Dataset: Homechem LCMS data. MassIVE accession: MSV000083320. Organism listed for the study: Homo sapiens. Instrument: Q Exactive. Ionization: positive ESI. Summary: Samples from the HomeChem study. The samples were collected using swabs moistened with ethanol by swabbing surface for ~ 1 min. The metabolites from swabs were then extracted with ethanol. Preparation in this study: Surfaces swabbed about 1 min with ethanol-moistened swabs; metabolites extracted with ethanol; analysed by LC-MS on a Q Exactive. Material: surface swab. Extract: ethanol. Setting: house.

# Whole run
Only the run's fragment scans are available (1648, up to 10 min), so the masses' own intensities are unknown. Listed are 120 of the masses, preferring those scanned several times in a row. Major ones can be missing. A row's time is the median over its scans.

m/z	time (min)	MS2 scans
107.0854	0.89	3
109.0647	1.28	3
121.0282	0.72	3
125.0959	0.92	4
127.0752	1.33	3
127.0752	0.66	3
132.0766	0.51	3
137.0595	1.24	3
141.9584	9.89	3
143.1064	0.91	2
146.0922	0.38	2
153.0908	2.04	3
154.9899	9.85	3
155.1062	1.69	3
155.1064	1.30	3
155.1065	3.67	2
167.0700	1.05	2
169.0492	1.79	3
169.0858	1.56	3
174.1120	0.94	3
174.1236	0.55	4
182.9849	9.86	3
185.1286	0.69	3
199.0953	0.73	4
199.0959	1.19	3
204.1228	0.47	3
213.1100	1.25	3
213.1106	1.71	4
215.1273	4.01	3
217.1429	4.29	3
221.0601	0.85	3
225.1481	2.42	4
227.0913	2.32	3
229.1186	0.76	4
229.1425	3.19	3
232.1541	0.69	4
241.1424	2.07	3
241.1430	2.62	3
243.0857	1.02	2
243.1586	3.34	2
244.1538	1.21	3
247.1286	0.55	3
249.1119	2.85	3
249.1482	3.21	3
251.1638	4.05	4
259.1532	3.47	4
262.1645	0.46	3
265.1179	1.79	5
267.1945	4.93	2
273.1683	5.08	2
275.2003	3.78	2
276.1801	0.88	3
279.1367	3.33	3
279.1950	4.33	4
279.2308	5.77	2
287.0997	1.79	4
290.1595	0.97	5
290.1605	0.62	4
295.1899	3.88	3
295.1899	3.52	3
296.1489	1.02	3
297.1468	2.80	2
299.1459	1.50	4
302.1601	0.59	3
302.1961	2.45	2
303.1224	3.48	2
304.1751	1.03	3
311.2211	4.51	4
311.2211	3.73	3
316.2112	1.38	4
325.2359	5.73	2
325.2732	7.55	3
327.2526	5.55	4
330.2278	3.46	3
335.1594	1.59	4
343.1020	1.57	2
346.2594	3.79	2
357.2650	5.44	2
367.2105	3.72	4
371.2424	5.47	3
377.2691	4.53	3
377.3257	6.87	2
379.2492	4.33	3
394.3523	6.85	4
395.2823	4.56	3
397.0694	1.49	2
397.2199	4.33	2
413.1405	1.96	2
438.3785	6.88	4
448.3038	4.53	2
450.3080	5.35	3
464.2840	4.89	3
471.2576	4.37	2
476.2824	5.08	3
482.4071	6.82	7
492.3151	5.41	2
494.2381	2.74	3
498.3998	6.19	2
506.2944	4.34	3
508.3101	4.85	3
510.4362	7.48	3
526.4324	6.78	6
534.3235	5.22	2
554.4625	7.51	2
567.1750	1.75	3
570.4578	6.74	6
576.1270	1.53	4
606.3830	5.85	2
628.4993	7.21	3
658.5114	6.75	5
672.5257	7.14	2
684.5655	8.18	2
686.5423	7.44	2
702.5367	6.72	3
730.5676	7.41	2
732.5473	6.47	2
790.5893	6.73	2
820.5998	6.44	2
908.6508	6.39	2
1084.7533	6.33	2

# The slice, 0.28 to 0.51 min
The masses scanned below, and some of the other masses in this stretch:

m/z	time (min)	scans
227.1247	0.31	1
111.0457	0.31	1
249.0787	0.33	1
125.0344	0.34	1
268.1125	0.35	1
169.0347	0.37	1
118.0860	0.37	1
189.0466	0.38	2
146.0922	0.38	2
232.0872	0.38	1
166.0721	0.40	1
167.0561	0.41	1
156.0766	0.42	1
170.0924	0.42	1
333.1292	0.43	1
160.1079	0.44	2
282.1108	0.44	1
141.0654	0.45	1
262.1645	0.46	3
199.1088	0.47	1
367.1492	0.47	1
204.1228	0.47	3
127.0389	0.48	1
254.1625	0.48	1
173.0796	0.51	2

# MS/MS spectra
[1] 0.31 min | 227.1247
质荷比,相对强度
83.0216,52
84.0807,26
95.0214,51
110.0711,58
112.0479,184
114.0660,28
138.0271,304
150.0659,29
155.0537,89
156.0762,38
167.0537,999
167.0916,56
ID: Likely siloxane background ion.

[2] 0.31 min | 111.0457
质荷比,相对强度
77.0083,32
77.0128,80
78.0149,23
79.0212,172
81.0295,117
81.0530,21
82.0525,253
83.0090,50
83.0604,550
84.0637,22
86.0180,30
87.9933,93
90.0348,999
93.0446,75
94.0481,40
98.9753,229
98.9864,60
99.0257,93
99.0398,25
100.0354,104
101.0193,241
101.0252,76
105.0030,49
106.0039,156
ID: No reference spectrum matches. No confident formula.

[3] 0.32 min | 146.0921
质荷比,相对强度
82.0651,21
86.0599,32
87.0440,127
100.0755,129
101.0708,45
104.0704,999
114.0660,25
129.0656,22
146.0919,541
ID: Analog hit: Creatine | CN(CC(=O)O)C(=N)N | [M+H]+ | delta +14.0157 | +CH2. Formula C5H11N3O2, [M+H]+. Most simply one more CH2 (methylated form or homolog), position undetermined. Treat the relationship as a lead only.
Fragment ions: 86.0599 = C4H8NO+ (CH4N2O lost) | 87.0440 = C4H7O2+ (CH5N3 lost) | 101.0708 = C4H9N2O+ (CH3NO lost) | 104.0704 = C4H10NO2+ (CH2N2 lost) | 114.0660 = C4H8N3O+ (CH4O lost) | 129.0656 = C5H9N2O2+ (NH3 lost) | 146.0919 = C5H12N3O2+ precursor

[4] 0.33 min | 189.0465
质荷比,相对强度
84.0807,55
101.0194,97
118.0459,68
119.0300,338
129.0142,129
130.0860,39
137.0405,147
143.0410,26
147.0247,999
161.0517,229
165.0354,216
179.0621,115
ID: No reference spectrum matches. No confident formula. Losses from the precursor: CO to 161.0517.

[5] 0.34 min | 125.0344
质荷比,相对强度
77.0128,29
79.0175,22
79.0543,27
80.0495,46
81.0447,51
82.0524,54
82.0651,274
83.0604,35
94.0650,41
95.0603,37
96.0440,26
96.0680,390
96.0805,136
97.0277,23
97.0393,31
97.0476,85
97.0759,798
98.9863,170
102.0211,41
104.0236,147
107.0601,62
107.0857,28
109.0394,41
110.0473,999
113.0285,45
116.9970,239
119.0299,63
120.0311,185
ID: Tentative composition C5H5N2O2+.

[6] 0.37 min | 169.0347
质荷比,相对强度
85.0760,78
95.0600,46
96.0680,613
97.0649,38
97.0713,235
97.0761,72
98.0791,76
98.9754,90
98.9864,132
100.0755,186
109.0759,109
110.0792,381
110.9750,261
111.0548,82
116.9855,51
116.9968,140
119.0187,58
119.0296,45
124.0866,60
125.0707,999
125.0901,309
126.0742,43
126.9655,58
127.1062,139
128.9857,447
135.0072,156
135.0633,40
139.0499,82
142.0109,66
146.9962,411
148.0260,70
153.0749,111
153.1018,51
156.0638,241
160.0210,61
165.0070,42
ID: Tentative composition C5H5N4O3+. A better scan would help confirm this. Much of the strong signal is not assigned to this ion.

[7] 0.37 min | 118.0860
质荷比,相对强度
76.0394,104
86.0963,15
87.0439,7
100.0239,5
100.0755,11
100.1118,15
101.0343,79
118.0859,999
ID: The ion is C5H12NO2+.
Fragment ions: 76.0394 = C2H6NO2+ (C3H6 lost) | 87.0439 = C4H7O2+ (CH5N lost) | 100.0755 = C5H10NO+ (H2O lost) | 118.0859 = C5H12NO2+ precursor

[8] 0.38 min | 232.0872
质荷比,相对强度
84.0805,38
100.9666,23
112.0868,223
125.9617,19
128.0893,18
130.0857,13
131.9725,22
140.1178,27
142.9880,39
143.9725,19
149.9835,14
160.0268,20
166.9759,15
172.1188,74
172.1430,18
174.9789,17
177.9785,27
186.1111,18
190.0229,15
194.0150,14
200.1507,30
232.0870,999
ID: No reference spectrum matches. No confident formula. Fragments with one fitting formula: 172.1188 C6H14N5O+, 140.1178 C7H14N3+, 112.0868 C5H10N3+.

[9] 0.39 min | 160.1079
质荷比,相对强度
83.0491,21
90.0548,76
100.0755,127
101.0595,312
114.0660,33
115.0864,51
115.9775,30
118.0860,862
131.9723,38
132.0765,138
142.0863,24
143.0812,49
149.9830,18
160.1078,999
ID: C6H14N3O2+; most likely C6H13N3O2 as [M+H]+. No structure assigned. Likely class: Carboxylic acids and derivatives. A better scan would help confirm this.
Chance of each structure for C6H13N3O2 [M+H]+: 44% ethyl 2-[carbamimidoyl(methyl)amino]acetate, CCOC(=O)CN(C)C(=N)N | 56% other
Fragment ions: 90.0548 = C3H8NO2+ (C3H6N2 lost) | 100.0755 = C5H10NO+ (CH4N2O lost) | 101.0595 = C5H9O2+ (CH5N3 lost) | 115.0864 = C5H11N2O+ (CH3NO lost) | 118.0860 = C5H12NO2+ (CH2N2 lost) | 132.0765 = C4H10N3O2+ (C2H4 lost) | 143.0812 = C6H11N2O2+ (NH3 lost) | 160.1078 = C6H14N3O2+ precursor

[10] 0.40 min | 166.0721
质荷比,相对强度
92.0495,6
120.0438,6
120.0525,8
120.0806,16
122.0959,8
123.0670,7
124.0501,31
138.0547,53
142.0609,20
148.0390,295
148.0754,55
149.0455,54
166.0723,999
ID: The ion is C6H8N5O+. A better scan would help confirm this.

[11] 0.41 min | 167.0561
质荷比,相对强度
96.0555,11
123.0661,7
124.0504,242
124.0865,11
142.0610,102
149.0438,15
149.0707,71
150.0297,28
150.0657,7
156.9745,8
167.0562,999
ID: C6H7N4O2+; most likely C6H6N4O2 as [M+H]+. No structure assigned. Likely class: Imidazopyrimidines.
Fragment ions: 96.0555 = C4H6N3+ (C2HNO2 lost) | 124.0504 = C5H6N3O+ (HNCO lost) | 150.0297 = C6H4N3O2+ (NH3 lost) | 167.0562 = C6H7N4O2+ precursor

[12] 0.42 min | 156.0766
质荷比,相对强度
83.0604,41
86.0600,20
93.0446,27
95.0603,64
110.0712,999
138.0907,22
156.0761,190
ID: Best structure, with high confidence: histidine, NC(Cc1c[nH]cn1)C(=O)O (C6H9N3O2, [M+H]+). Likely class: Carboxylic acids and derivatives.
Chance of each structure for C6H9N3O2 [M+H]+: 90% histidine, NC(Cc1c[nH]cn1)C(=O)O | 10% other
Fragment ions: 83.0604 = C4H7N2+ (piece *Cc1c[nH]cn1) | 95.0603 = C5H7N2+ (CH3NO2 lost) | 110.0712 = C5H8N3+ histidine immonium | 156.0761 = C6H10N3O2+ precursor

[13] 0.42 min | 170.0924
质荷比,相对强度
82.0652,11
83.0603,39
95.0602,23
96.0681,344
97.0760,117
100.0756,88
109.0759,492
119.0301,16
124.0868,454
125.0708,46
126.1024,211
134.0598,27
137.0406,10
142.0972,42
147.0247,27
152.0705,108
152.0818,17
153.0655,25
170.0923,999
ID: Putatively 3-methylhistidine (C7H11N3O2, [M+H]+): Cn1cncc1CC(N)C(=O)O Could also be 1-Methyl-L-histidine (Cn1cnc(CC(N)C(=O)O)c1).
Fragment ions: 83.0603 = C4H7N2+ (C3H5NO2 lost) | 95.0602 = C5H7N2+ (C2H5NO2 lost) | 97.0760 = C5H9N2+ (C2H3NO2 lost) | 109.0759 = C6H9N2+ (CH3NO2 lost) | 124.0868 = C6H10N3+ (CH2O2 lost) | 125.0708 = C6H9N2O+ (CH3NO lost) | 126.1024 = C6H12N3+ (CO2 lost) | 153.0655 = C7H9N2O2+ (NH3 lost) | 170.0923 = C7H12N3O2+ precursor

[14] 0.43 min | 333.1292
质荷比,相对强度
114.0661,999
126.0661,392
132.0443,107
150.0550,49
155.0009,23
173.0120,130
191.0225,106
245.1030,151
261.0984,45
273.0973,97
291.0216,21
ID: Likely histidine, NC(Cc1c[nH]cn1)C(=O)O (C6H9N3O2, [2M+Na]+). Likely class: Carboxylic acids and derivatives. This ion alone may not settle the call.
Fragment ions: 114.0661 = C4H8N3O+ | 126.0661 = C5H8N3O+ | 132.0443 = C8H6NO+ | 150.0550 = C8H8NO2+ (C4H10N5NaO2 lost) | 245.1030 = C12H13N4O2+ | 261.0984 = C12H13N4O3+

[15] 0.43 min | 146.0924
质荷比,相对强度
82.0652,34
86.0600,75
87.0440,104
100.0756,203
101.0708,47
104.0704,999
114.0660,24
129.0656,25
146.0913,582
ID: Level 3: related to the [M+H]+ ion of Creatine, CN(CC(=O)O)C(=N)N, with +CH2 (+14.0157 Da). So [M+H]+ of C5H11N3O2. Likely change: one more CH2 (methylated form or homolog). Treat the relationship as a lead only.
Fragment ions: 86.0600 = C4H8NO+ (CH4N2O lost) | 87.0440 = C4H7O2+ (CH5N3 lost) | 101.0708 = C4H9N2O+ (CH3NO lost) | 104.0704 = C4H10NO2+ (CH2N2 lost) | 114.0660 = C4H8N3O+ (CH4O lost) | 129.0656 = C5H9N2O2+ (NH3 lost) | 146.0913 = C5H12N3O2+ precursor

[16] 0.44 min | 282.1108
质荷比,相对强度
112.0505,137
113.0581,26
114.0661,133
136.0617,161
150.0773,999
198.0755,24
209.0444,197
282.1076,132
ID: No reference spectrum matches. Ranked ion formulas (unconfirmed): C12H17ClN5O+, score 0.21. Fragments with one fitting formula: 150.0773 C6H8N5+, 136.0617 C5H6N5+, 114.0661 C4H8N3O+, 112.0505 C4H6N3O+. Possible markers: 136.0617 (protonated adenine).

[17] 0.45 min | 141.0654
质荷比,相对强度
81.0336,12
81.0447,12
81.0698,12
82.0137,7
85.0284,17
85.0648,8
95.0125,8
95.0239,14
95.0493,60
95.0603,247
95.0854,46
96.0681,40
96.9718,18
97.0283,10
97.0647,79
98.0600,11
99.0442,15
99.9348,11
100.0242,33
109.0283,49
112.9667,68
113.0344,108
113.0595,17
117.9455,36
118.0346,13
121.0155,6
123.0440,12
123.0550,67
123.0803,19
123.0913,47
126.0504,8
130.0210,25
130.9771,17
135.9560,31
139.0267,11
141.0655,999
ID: C6H9N2O2+; most likely C6H8N2O2 as [M+H]+. No structure assigned.

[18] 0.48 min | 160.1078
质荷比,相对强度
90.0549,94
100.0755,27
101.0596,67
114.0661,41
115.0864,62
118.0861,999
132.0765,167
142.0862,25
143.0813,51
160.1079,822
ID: C6H14N3O2+; most likely C6H13N3O2 as [M+H]+. No structure assigned.
Chance of each structure for C6H13N3O2 [M+H]+: 49% ethyl 2-[carbamimidoyl(methyl)amino]acetate, CCOC(=O)CN(C)C(=N)N | 51% other
Fragment ions: 90.0549 = C3H8NO2+ (C3H6N2 lost) | 101.0596 = C5H9O2+ (CH5N3 lost) | 114.0661 = C4H8N3O+ (C2H6O lost) | 115.0864 = C5H11N2O+ (CH3NO lost) | 118.0861 = C5H12NO2+ (CH2N2 lost) | 132.0765 = C4H10N3O2+ (C2H4 lost) | 143.0813 = C6H11N2O2+ (NH3 lost) | 160.1079 = C6H14N3O2+ precursor

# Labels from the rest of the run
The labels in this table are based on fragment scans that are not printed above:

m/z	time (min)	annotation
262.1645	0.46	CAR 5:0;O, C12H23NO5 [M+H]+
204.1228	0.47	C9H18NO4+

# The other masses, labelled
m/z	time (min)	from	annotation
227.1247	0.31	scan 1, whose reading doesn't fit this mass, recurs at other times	unlabelled (perhaps background, or a peak's tail)
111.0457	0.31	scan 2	unlabelled
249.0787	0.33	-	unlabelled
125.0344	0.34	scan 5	tentatively C5H5N2O2+
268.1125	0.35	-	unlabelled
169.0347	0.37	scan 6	tentatively C5H5N4O3+ (the spectrum may be mixed)
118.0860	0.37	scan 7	C5H12NO2+
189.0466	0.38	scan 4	unlabelled
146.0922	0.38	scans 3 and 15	probably C5H11N3O2 [M+H]+
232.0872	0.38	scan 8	unlabelled
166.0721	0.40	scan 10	probably C6H8N5O+
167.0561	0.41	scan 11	probably C6H6N4O2 [M+H]+
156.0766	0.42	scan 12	histidine, C6H9N3O2 [M+H]+
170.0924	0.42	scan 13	putatively 3-methylhistidine or an isomer, C7H11N3O2 [M+H]+
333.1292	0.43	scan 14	likely histidine, C6H9N3O2 [2M+Na]+
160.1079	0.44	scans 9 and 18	probably C6H13N3O2 [M+H]+
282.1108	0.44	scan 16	unlabelled
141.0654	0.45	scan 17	probably C6H8N2O2 [M+H]+
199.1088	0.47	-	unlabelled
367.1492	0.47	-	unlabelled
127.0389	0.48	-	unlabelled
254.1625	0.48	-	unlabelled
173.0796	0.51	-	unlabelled